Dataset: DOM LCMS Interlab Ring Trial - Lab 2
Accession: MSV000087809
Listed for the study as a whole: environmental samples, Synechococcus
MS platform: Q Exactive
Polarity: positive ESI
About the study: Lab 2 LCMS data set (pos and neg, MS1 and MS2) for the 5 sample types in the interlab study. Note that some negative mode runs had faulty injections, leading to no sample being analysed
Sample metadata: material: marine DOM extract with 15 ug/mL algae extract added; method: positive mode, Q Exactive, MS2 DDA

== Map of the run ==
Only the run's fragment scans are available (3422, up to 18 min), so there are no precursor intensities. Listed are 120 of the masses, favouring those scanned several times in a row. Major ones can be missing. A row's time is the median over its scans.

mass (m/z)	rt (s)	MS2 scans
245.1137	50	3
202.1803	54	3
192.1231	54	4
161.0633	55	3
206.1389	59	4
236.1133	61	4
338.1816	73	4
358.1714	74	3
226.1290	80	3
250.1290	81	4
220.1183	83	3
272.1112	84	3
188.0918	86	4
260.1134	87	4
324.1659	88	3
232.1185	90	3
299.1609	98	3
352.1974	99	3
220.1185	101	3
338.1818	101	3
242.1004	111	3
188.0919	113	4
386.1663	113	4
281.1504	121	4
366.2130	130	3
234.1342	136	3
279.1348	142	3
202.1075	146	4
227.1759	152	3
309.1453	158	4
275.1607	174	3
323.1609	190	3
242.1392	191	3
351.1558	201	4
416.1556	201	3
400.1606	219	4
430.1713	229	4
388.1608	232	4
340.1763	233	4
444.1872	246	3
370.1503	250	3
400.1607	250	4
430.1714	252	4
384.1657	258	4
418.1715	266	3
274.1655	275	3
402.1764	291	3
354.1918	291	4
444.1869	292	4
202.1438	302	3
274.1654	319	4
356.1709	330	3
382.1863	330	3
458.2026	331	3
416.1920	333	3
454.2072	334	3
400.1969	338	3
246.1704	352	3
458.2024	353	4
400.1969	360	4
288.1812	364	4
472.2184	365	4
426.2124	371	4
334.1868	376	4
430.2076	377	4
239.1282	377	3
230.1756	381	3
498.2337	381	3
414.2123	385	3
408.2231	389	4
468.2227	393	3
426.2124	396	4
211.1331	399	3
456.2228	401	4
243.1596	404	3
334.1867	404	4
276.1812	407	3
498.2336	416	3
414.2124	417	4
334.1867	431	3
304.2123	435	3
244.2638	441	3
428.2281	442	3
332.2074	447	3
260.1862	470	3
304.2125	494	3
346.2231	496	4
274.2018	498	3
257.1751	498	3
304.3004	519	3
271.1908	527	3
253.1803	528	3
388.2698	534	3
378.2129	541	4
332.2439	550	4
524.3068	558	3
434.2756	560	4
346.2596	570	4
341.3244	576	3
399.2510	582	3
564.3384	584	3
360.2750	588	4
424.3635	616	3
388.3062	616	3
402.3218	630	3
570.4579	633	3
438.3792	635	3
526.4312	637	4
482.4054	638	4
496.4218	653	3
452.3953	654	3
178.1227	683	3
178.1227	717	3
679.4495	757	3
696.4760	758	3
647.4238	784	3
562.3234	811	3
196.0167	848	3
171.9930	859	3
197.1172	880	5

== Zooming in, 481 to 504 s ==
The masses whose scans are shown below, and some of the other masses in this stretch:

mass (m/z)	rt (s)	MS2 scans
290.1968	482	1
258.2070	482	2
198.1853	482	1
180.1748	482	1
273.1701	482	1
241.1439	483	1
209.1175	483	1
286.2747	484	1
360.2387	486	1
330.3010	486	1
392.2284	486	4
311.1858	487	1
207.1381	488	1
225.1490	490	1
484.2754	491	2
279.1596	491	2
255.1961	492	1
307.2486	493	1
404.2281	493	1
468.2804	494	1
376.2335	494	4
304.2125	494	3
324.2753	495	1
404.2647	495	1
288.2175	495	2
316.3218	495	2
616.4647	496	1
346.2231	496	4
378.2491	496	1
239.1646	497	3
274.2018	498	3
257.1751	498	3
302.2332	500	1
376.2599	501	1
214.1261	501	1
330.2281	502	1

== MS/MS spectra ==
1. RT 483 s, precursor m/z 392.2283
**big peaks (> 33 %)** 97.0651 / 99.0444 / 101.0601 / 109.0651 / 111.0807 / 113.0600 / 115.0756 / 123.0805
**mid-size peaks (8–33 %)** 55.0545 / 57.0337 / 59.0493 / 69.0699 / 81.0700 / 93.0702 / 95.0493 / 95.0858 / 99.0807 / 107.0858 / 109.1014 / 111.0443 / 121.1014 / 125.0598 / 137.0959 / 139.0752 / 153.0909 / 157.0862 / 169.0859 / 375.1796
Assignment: C18H34NO8+; most likely C18H30O8 as [M+NH4]+. No structure assigned.
Peaks:
169.0859: C9H13O3+
157.0862: C8H13O3+
153.0909: C9H13O2+
139.0752: C8H11O2+
125.0598: C7H9O2+
115.0756: C6H11O2+
113.0600: C6H9O2+
111.0807: C7H11O+
111.0443: C6H7O2+
109.1014: C8H13+
109.0651: C7H9O+
107.0858: C8H11+
101.0601: C5H9O2+
99.0807: C6H11O+
99.0444: C5H7O2+
97.0651: C6H9O+
95.0858: C7H11+
95.0493: C6H7O+
93.0702: C7H9+
81.0700: C6H9+
69.0699: C5H9+
59.0493: C3H7O+
57.0337: C3H5O+
55.0545: C4H7+
Chance of each structure for C18H30O8 [M+NH4]+:
CC(OCC1CO1)C(OCC1CO1)C(OCC1CO1)C(C)OCC1CO1 (7%)
C(OCC(COCC1CO1)C(COCC1CO1)COCC1CO1)C1CO1 (4%)
something else (89%)

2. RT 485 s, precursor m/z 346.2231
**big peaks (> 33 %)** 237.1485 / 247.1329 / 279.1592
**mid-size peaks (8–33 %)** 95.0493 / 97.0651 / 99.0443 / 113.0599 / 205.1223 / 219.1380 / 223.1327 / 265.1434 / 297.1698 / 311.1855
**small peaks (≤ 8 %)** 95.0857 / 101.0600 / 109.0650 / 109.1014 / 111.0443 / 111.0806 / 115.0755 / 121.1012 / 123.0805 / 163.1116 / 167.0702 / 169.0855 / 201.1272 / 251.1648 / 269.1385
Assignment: C17H32NO6+; most likely C17H28O6 as [M+NH4]+. No structure assigned.
Peaks:
311.1855: C17H27O5+ (loss of H2O + NH3)
297.1698: C16H25O5+
279.1592: C16H23O4+
265.1434: C15H21O4+
247.1329: C15H19O3+
237.1485: C14H21O3+
219.1380: C14H19O2+
163.1116: C11H15O+
113.0599: C6H9O2+
111.0806: C7H11O+
111.0443: C6H7O2+
109.0650: C7H9O+
101.0600: C5H9O2+
99.0443: C5H7O2+
97.0651: C6H9O+
95.0857: C7H11+
95.0493: C6H7O+

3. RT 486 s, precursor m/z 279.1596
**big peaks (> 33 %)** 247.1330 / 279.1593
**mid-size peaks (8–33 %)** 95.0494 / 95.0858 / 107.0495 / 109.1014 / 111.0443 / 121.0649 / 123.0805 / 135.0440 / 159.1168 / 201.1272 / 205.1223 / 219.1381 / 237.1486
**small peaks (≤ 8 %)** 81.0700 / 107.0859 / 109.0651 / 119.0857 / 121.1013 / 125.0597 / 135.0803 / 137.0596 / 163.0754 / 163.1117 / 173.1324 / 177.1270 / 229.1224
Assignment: Ion formula C16H23O4+; adduct and structure open.
Peaks:
279.1593: C16H23O4+ precursor
247.1330: C15H19O3+ (loss of CH4O)
237.1486: C14H21O3+ (loss of C2H2O)
229.1224: C15H17O2+
219.1381: C14H19O2+ (loss of C2H4O2)
205.1223: C13H17O2+ (loss of C3H6O2)
201.1272: C14H17O+ (loss of C2H6O3)
177.1270: C12H17O+
173.1324: C13H17+
163.1117: C11H15O+
163.0754: C10H11O2+
159.1168: C12H15+
137.0596: C8H9O2+
135.0803: C9H11O+
135.0440: C8H7O2+
125.0597: C7H9O2+
121.0649: C8H9O+
119.0857: C9H11+
111.0443: C6H7O2+
109.1014: C8H13+
109.0651: C7H9O+
107.0859: C8H11+
107.0495: C7H7O+
95.0858: C7H11+
95.0494: C6H7O+
81.0700: C6H9+

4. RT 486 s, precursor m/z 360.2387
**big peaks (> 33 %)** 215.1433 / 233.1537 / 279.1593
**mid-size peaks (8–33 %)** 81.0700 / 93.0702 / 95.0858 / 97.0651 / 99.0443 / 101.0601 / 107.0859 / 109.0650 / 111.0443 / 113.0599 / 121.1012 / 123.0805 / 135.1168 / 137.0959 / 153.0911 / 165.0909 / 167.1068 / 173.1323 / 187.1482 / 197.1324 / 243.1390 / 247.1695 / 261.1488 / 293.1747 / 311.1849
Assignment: Ion formula C18H34NO6+; adduct and structure open.
Peaks:
311.1849: C17H27O5+
293.1747: C17H25O4+
279.1593: C16H23O4+
261.1488: C16H21O3+
247.1695: C16H23O2+
243.1390: C16H19O2+
233.1537: C15H21O2+
215.1433: C15H19O+
197.1324: C15H17+
187.1482: C14H19+
173.1323: C13H17+
167.1068: C10H15O2+
165.0909: C10H13O2+
153.0911: C9H13O2+
135.1168: C10H15+
113.0599: C6H9O2+
111.0443: C6H7O2+
109.0650: C7H9O+
107.0859: C8H11+
101.0601: C5H9O2+
99.0443: C5H7O2+
97.0651: C6H9O+
95.0858: C7H11+
93.0702: C7H9+
81.0700: C6H9+

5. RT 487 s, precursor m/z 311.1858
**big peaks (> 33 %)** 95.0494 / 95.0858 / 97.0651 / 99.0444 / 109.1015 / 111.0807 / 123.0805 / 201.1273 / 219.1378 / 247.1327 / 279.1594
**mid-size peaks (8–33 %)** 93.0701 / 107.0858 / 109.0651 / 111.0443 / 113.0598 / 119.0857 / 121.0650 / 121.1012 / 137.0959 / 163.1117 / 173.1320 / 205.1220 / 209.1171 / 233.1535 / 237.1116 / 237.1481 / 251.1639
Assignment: Ion formula C17H27O5+; adduct and structure open.
Peaks:
279.1594: C16H23O4+ (loss of CH4O)
251.1639: C15H23O3+ (loss of C2H4O2)
247.1327: C15H19O3+
237.1481: C14H21O3+ (loss of C3H6O2)
237.1116: C13H17O4+ (loss of C4H10O)
233.1535: C15H21O2+ (loss of C2H6O3)
219.1378: C14H19O2+ (loss of C3H8O3)
209.1171: C12H17O3+
205.1220: C13H17O2+
201.1273: C14H17O+
173.1320: C13H17+
163.1117: C11H15O+
121.0650: C8H9O+
119.0857: C9H11+
113.0598: C6H9O2+
111.0807: C7H11O+
111.0443: C6H7O2+
109.1015: C8H13+
109.0651: C7H9O+
107.0858: C8H11+
99.0444: C5H7O2+
97.0651: C6H9O+
95.0858: C7H11+
95.0494: C6H7O+
93.0701: C7H9+

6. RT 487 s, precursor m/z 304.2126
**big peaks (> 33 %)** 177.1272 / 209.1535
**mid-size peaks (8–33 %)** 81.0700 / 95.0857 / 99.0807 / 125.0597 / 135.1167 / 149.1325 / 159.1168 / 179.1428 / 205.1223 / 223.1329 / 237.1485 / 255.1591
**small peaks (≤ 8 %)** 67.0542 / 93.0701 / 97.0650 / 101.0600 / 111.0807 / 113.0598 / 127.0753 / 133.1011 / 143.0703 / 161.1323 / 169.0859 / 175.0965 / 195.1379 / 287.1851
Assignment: Ion formula C15H30NO5+; adduct and structure open.
Peaks:
287.1851: C15H27O5+ (loss of NH3)
255.1591: C14H23O4+
237.1485: C14H21O3+
223.1329: C13H19O3+
209.1535: C13H21O2+
205.1223: C13H17O2+
195.1379: C12H19O2+
179.1428: C12H19O+
177.1272: C12H17O+
175.0965: C8H15O4+
161.1323: C12H17+
159.1168: C12H15+
149.1325: C11H17+
143.0703: C7H11O3+
135.1167: C10H15+
133.1011: C10H13+
127.0753: C7H11O2+
125.0597: C7H9O2+
113.0598: C6H9O2+
111.0807: C7H11O+
101.0600: C5H9O2+
99.0807: C6H11O+
97.0650: C6H9O+
95.0857: C7H11+
93.0701: C7H9+
81.0700: C6H9+
67.0542: C5H7+

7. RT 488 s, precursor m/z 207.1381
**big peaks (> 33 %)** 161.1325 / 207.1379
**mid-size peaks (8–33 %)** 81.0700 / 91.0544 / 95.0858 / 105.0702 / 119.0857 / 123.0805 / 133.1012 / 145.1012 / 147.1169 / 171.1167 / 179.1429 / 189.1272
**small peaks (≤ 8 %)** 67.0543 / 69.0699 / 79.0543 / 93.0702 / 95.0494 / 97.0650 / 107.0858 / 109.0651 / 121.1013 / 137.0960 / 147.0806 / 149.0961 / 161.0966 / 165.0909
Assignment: Ion formula C13H19O2+; adduct and structure open.
Peaks:
207.1379: C13H19O2+ precursor
189.1272: C13H17O+ (loss of H2O)
179.1429: C12H19O+ (loss of CO)
171.1167: C13H15+ (loss of 2 H2O)
165.0909: C10H13O2+ (loss of C3H6)
161.1325: C12H17+ (loss of CH2O2)
161.0966: C11H13O+ (loss of C2H6O)
149.0961: C10H13O+ (loss of C3H6O)
147.1169: C11H15+ (loss of C2H4O2)
147.0806: C10H11O+ (loss of C3H8O)
145.1012: C11H13+ (loss of C2H6O2)
133.1012: C10H13+ (loss of C3H6O2)
119.0857: C9H11+ (loss of C4H8O2)
109.0651: C7H9O+ (loss of C6H10O)
107.0858: C8H11+
105.0702: C8H9+
97.0650: C6H9O+
95.0858: C7H11+
93.0702: C7H9+
91.0544: C7H7+
81.0700: C6H9+
79.0543: C6H7+
67.0543: C5H7+

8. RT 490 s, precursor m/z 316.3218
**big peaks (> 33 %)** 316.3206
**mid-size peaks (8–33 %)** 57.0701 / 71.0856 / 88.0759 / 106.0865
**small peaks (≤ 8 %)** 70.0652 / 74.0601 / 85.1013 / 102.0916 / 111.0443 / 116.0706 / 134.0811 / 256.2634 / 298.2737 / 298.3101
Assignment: Ion formula C19H42NO2+; adduct and structure open.
Peaks:
316.3206: C19H42NO2+ precursor
256.2634: C16H34NO+ (loss of C3H8O)
85.1013: C6H13+
71.0856: C5H11+
57.0701: C4H9+

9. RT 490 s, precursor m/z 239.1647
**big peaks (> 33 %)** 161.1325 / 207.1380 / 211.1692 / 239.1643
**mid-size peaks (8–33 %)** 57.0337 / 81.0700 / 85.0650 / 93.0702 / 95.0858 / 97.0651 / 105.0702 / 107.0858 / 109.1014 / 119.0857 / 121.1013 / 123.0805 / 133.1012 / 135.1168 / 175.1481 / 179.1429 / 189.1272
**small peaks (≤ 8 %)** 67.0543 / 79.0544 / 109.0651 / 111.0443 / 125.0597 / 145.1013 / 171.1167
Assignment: Level 3: related to the [M+H]+ ion of Methyl jasmonate, CCC=CCC1C(=O)CCC1CC(=O)OC, with +CH2 (+14.0157 Da). That gives C14H22O3 ([M+H]+). The formula is firmer than the structure.
Peaks:
239.1643: C14H23O3+ precursor
207.1380: C13H19O2+ (loss of CH4O)
189.1272: C13H17O+
179.1429: C12H19O+ (loss of C2H4O2)
175.1481: C13H19+ (loss of CH2O2 + H2O)
161.1325: C12H17+ (loss of C2H6O3)
145.1013: C11H13+
135.1168: C10H15+
133.1012: C10H13+
119.0857: C9H11+
109.1014: C8H13+
109.0651: C7H9O+
107.0858: C8H11+
105.0702: C8H9+
97.0651: C6H9O+
95.0858: C7H11+
93.0702: C7H9+
85.0650: C5H9O+
81.0700: C6H9+
79.0544: C6H7+
67.0543: C5H7+
57.0337: C3H5O+

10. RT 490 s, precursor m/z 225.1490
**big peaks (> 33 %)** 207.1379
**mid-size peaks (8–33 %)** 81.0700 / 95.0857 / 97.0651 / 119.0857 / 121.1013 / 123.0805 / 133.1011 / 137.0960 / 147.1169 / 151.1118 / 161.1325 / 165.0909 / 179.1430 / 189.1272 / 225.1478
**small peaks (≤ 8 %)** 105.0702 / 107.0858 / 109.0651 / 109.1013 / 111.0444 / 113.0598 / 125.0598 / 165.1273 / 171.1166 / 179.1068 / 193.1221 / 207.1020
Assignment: Ion formula C13H21O3+; adduct and structure open.
Peaks:
225.1478: C13H21O3+ precursor
207.1379: C13H19O2+ (loss of H2O)
193.1221: C12H17O2+ (loss of CH4O)
189.1272: C13H17O+ (loss of 2 H2O)
179.1430: C12H19O+ (loss of CH2O2)
179.1068: C11H15O2+ (loss of C2H6O)
171.1166: C13H15+ (loss of 3 H2O)
165.1273: C11H17O+ (loss of C2H4O2)
165.0909: C10H13O2+ (loss of C3H8O)
161.1325: C12H17+ (loss of CH2O2 + H2O)
151.1118: C10H15O+ (loss of C3H6O2)
147.1169: C11H15+ (loss of C2H6O3)
133.1011: C10H13+ (loss of C3H8O3)
125.0598: C7H9O2+
119.0857: C9H11+
113.0598: C6H9O2+
111.0444: C6H7O2+
109.1013: C8H13+
109.0651: C7H9O+
107.0858: C8H11+
105.0702: C8H9+
97.0651: C6H9O+
95.0857: C7H11+
81.0700: C6H9+

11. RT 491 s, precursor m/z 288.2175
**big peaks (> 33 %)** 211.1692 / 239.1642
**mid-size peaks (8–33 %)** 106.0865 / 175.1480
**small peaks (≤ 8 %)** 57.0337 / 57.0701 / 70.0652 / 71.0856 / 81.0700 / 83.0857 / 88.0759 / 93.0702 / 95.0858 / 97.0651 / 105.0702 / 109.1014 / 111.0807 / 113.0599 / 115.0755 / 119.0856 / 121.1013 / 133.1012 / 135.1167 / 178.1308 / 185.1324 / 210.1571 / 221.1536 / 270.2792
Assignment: Ion formula C15H30NO4+; adduct and structure open.
Peaks:
239.1642: C14H23O3+
211.1692: C13H23O2+ (loss of C2H7NO2)
175.1480: C13H19+
135.1167: C10H15+
57.0337: C3H5O+

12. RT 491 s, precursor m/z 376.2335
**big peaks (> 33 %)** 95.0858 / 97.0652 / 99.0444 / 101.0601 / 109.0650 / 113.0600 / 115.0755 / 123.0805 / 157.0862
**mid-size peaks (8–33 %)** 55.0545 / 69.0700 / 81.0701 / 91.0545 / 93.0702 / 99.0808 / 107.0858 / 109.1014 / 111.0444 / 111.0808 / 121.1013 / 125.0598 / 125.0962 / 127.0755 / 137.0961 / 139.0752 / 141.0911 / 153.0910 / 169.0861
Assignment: C18H34NO7+; most likely C18H30O7 as [M+NH4]+. No structure assigned.
Peaks:
169.0861: C9H13O3+
157.0862: C8H13O3+
153.0910: C9H13O2+
141.0911: C8H13O2+
139.0752: C8H11O2+
127.0755: C7H11O2+
125.0962: C8H13O+
125.0598: C7H9O2+
115.0755: C6H11O2+
113.0600: C6H9O2+
111.0808: C7H11O+
111.0444: C6H7O2+
109.1014: C8H13+
109.0650: C7H9O+
107.0858: C8H11+
101.0601: C5H9O2+
99.0808: C6H11O+
99.0444: C5H7O2+
97.0652: C6H9O+
95.0858: C7H11+
93.0702: C7H9+
91.0545: C7H7+
81.0701: C6H9+
69.0700: C5H9+
55.0545: C4H7+

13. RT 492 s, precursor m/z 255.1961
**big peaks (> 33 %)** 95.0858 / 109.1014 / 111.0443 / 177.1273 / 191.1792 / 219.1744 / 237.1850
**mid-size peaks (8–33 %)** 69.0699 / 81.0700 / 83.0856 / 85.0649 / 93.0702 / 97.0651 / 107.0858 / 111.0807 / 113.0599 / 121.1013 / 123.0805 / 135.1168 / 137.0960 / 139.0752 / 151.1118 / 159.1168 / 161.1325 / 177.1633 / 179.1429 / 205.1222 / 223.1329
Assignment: Ion formula C15H27O3+; adduct and structure open.
Peaks:
237.1850: C15H25O2+ (loss of H2O)
219.1744: C15H23O+ (loss of 2 H2O)
191.1792: C14H23+ (loss of CH2O2 + H2O)
179.1429: C12H19O+ (loss of C3H8O2)
177.1633: C13H21+ (loss of C2H6O3)
177.1273: C12H17O+
161.1325: C12H17+
159.1168: C12H15+
151.1118: C10H15O+
139.0752: C8H11O2+
135.1168: C10H15+
113.0599: C6H9O2+
111.0807: C7H11O+
111.0443: C6H7O2+
109.1014: C8H13+
107.0858: C8H11+
97.0651: C6H9O+
95.0858: C7H11+
93.0702: C7H9+
85.0649: C5H9O+
83.0856: C6H11+
81.0700: C6H9+
69.0699: C5H9+

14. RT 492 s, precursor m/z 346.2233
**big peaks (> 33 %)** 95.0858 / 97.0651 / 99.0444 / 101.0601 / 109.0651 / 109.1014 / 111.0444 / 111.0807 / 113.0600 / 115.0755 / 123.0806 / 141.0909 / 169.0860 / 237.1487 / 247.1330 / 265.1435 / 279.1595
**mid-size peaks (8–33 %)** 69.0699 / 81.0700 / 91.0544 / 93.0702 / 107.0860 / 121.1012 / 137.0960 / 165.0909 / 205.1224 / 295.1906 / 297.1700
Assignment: Ion formula C17H32NO6+; adduct and structure open.
Peaks:
297.1700: C16H25O5+
279.1595: C16H23O4+
265.1435: C15H21O4+
247.1330: C15H19O3+
237.1487: C14H21O3+
169.0860: C9H13O3+
165.0909: C10H13O2+
141.0909: C8H13O2+
115.0755: C6H11O2+
113.0600: C6H9O2+
111.0807: C7H11O+
111.0444: C6H7O2+
109.1014: C8H13+
109.0651: C7H9O+
107.0860: C8H11+
101.0601: C5H9O2+
99.0444: C5H7O2+
97.0651: C6H9O+
95.0858: C7H11+
93.0702: C7H9+
91.0544: C7H7+
81.0700: C6H9+
69.0699: C5H9+

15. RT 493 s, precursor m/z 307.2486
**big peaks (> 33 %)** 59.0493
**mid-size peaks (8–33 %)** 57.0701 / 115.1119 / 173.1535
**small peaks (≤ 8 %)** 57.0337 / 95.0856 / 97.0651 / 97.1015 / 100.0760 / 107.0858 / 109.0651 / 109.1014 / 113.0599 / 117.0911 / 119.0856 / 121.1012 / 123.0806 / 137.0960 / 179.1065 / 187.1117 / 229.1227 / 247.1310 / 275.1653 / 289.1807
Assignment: C16H35O5+; most likely C16H34O5 as [M+H]+. No structure assigned. Class: Organooxygen compounds.
Peaks:
173.1535: C10H21O2+
117.0911: C6H13O2+
115.1119: C7H15O+
59.0493: C3H7O+
57.0701: C4H9+

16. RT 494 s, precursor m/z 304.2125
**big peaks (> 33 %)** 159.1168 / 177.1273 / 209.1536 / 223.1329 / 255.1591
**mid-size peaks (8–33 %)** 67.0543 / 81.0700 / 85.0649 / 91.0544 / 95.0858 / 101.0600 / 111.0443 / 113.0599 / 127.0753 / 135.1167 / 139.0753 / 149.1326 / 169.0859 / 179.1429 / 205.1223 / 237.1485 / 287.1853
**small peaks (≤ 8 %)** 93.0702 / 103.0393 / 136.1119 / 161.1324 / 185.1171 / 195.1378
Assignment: C15H30NO5+; most likely C15H26O5 as [M+NH4]+. No structure assigned.
Peaks:
287.1853: C15H27O5+ (loss of NH3)
255.1591: C14H23O4+
237.1485: C14H21O3+
223.1329: C13H19O3+
209.1536: C13H21O2+
205.1223: C13H17O2+
195.1378: C12H19O2+
185.1171: C10H17O3+
179.1429: C12H19O+
177.1273: C12H17O+
161.1324: C12H17+
159.1168: C12H15+
149.1326: C11H17+
139.0753: C8H11O2+
135.1167: C10H15+
127.0753: C7H11O2+
113.0599: C6H9O2+
111.0443: C6H7O2+
103.0393: C4H7O3+
101.0600: C5H9O2+
95.0858: C7H11+
93.0702: C7H9+
91.0544: C7H7+
85.0649: C5H9O+
81.0700: C6H9+
67.0543: C5H7+

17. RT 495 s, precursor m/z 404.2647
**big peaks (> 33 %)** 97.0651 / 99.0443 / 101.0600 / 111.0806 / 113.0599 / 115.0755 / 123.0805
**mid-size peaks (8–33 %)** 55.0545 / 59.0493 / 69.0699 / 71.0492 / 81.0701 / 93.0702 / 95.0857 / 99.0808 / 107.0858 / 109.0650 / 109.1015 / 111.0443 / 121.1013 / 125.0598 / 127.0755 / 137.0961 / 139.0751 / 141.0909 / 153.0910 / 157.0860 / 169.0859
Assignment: C20H38NO7+; most likely C20H34O7 as [M+NH4]+. No structure assigned.
Peaks:
169.0859: C9H13O3+
157.0860: C8H13O3+
153.0910: C9H13O2+
141.0909: C8H13O2+
139.0751: C8H11O2+
127.0755: C7H11O2+
125.0598: C7H9O2+
115.0755: C6H11O2+
113.0599: C6H9O2+
111.0806: C7H11O+
111.0443: C6H7O2+
109.1015: C8H13+
109.0650: C7H9O+
107.0858: C8H11+
101.0600: C5H9O2+
99.0808: C6H11O+
99.0443: C5H7O2+
97.0651: C6H9O+
95.0857: C7H11+
93.0702: C7H9+
81.0701: C6H9+
71.0492: C4H7O+
69.0699: C5H9+
59.0493: C3H7O+
55.0545: C4H7+

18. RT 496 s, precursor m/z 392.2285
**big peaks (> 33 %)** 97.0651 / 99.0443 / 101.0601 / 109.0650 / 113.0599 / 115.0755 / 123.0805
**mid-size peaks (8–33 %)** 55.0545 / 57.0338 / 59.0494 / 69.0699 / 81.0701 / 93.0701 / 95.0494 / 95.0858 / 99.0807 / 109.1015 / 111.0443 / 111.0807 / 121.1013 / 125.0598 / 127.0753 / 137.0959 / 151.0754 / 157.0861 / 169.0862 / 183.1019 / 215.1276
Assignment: C18H34NO8+; most likely C18H30O8 as [M+NH4]+. No structure assigned.
Peaks:
215.1276: C11H19O4+
183.1019: C10H15O3+
169.0862: C9H13O3+
157.0861: C8H13O3+
151.0754: C9H11O2+
127.0753: C7H11O2+
125.0598: C7H9O2+
115.0755: C6H11O2+
113.0599: C6H9O2+
111.0807: C7H11O+
111.0443: C6H7O2+
109.1015: C8H13+
109.0650: C7H9O+
101.0601: C5H9O2+
99.0807: C6H11O+
99.0443: C5H7O2+
97.0651: C6H9O+
95.0858: C7H11+
95.0494: C6H7O+
93.0701: C7H9+
81.0701: C6H9+
69.0699: C5H9+
59.0494: C3H7O+
57.0338: C3H5O+
55.0545: C4H7+
Chance of each structure for C18H30O8 [M+NH4]+:
CC(OCC1CO1)C(OCC1CO1)C(OCC1CO1)C(C)OCC1CO1 (19%)
CC1OC(C2OC(C)C3OC(C)(C)OC3C2O)C(O)C2OC(C)(C)OC12 (11%)
COC1OC(CCC2OC(OC)C3OC(C)(C)OC23)C2OC(C)(C)OC12 (6%)
COC1C(OC(C)=O)C(OC(C)=O)OC(CC2COC(C)(C)O2)C1(C)C (3%)
something else (61%)

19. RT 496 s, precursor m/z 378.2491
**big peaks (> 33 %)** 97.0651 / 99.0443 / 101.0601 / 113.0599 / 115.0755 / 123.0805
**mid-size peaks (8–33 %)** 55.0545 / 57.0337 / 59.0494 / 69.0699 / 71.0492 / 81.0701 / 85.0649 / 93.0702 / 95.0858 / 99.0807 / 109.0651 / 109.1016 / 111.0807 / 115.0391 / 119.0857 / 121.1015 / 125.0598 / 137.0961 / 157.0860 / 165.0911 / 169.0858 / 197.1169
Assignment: C18H36NO7+; most likely C18H32O7 as [M+NH4]+. No structure assigned.
Peaks:
197.1169: C11H17O3+
169.0858: C9H13O3+
165.0911: C10H13O2+
157.0860: C8H13O3+
125.0598: C7H9O2+
119.0857: C9H11+
115.0755: C6H11O2+
115.0391: C5H7O3+
113.0599: C6H9O2+
111.0807: C7H11O+
109.1016: C8H13+
109.0651: C7H9O+
101.0601: C5H9O2+
99.0807: C6H11O+
99.0443: C5H7O2+
97.0651: C6H9O+
95.0858: C7H11+
93.0702: C7H9+
85.0649: C5H9O+
81.0701: C6H9+
71.0492: C4H7O+
69.0699: C5H9+
59.0494: C3H7O+
57.0337: C3H5O+
55.0545: C4H7+

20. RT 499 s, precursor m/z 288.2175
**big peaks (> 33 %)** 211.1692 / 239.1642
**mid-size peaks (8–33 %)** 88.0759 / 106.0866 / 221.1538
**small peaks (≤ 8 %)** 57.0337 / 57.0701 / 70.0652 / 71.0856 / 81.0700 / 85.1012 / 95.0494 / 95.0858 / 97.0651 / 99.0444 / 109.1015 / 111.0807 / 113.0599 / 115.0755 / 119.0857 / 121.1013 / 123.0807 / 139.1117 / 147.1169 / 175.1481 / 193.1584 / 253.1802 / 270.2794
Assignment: Ion formula C15H30NO4+; adduct and structure open.
Peaks:
239.1642: C14H23O3+
221.1538: C14H21O2+
211.1692: C13H23O2+ (loss of C2H7NO2)
175.1481: C13H19+
139.1117: C9H15O+
113.0599: C6H9O2+
57.0701: C4H9+
57.0337: C3H5O+

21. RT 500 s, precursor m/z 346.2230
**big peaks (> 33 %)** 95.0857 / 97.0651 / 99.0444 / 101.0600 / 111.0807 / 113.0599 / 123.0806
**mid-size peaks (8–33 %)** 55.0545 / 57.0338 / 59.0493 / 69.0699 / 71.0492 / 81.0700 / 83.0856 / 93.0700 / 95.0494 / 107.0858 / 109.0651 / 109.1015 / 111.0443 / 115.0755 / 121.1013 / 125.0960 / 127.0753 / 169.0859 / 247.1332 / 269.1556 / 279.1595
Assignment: Ion formula C17H32NO6+; adduct and structure open.
Peaks:
279.1595: C16H23O4+
247.1332: C15H19O3+
169.0859: C9H13O3+
127.0753: C7H11O2+
125.0960: C8H13O+
115.0755: C6H11O2+
113.0599: C6H9O2+
111.0807: C7H11O+
111.0443: C6H7O2+
109.1015: C8H13+
109.0651: C7H9O+
107.0858: C8H11+
101.0600: C5H9O2+
99.0444: C5H7O2+
97.0651: C6H9O+
95.0857: C7H11+
95.0494: C6H7O+
93.0700: C7H9+
83.0856: C6H11+
81.0700: C6H9+
71.0492: C4H7O+
69.0699: C5H9+
59.0493: C3H7O+
57.0338: C3H5O+
55.0545: C4H7+

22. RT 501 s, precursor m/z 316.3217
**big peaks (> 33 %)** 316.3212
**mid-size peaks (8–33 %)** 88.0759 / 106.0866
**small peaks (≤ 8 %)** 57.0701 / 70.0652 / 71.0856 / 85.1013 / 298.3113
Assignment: Ion formula C19H42NO2+; adduct and structure open.
Peaks:
316.3212: C19H42NO2+ precursor
298.3113: C19H40NO+ (loss of H2O)
85.1013: C6H13+
71.0856: C5H11+
57.0701: C4H9+

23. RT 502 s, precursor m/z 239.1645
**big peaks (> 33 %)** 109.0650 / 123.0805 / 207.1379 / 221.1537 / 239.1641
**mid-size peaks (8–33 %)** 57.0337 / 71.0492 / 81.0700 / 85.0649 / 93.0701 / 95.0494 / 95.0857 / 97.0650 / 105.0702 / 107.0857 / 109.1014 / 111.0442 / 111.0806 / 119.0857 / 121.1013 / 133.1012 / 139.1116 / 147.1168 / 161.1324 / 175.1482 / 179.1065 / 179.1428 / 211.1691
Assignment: Ion formula C14H23O3+; adduct and structure open.
Peaks:
239.1641: C14H23O3+ precursor
221.1537: C14H21O2+ (loss of H2O)
211.1691: C13H23O2+ (loss of CO)
207.1379: C13H19O2+ (loss of CH4O)
179.1428: C12H19O+ (loss of C2H4O2)
179.1065: C11H15O2+ (loss of C3H8O)
175.1482: C13H19+ (loss of CH2O2 + H2O)
161.1324: C12H17+ (loss of C2H6O3)
147.1168: C11H15+ (loss of C3H8O3)
139.1116: C9H15O+
133.1012: C10H13+
119.0857: C9H11+
111.0806: C7H11O+
111.0442: C6H7O2+
109.1014: C8H13+
109.0650: C7H9O+
107.0857: C8H11+
105.0702: C8H9+
97.0650: C6H9O+
95.0857: C7H11+
95.0494: C6H7O+
93.0701: C7H9+
85.0649: C5H9O+
81.0700: C6H9+
71.0492: C4H7O+
57.0337: C3H5O+

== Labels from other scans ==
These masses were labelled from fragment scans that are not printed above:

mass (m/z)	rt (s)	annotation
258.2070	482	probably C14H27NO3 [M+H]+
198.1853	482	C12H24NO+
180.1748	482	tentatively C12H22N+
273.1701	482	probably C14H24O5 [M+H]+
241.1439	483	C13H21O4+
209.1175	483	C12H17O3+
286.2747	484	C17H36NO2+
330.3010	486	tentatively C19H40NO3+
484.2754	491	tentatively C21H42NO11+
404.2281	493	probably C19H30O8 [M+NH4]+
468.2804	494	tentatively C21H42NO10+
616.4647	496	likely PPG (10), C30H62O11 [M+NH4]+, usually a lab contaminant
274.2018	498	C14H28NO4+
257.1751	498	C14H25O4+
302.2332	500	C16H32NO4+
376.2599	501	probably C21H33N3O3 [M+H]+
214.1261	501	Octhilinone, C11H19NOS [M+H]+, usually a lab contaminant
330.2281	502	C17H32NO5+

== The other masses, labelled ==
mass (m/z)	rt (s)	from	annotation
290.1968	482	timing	probably [M+NH4]+ of the molecule that gives 273.1701 (C14H24O5)
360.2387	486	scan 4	C18H34NO6+
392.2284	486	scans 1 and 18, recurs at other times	probably C18H30O8 [M+NH4]+ (perhaps background, or a peak's tail)
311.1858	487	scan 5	C17H27O5+
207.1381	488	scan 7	C13H19O2+
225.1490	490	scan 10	C13H21O3+
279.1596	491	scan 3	C16H23O4+
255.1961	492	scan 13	C15H27O3+
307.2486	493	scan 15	probably C16H34O5 [M+H]+
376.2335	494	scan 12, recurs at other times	probably C18H30O7 [M+NH4]+ (perhaps background, or a peak's tail)
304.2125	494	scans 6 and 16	probably C15H26O5 [M+NH4]+
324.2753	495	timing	probably [M+NH4]+ of the molecule that gives 307.2486 (C16H34O5)
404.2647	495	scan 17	probably C20H34O7 [M+NH4]+
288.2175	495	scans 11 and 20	C15H30NO4+
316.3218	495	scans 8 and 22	C19H42NO2+
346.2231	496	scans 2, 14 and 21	probably C17H28O6 [M+NH4]+
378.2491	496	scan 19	probably C18H32O7 [M+NH4]+
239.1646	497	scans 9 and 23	probably C14H22O3 [M+H]+

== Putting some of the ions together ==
- At 482 s, 2 masses probably come from one molecule, C14H24O5: 273.1701 [M+H]+ and 290.1968 [M+NH4]+.
- At 493 s, 2 masses probably come from one molecule, C16H34O5: 307.2486 [M+H]+ and 324.2753 [M+NH4]+.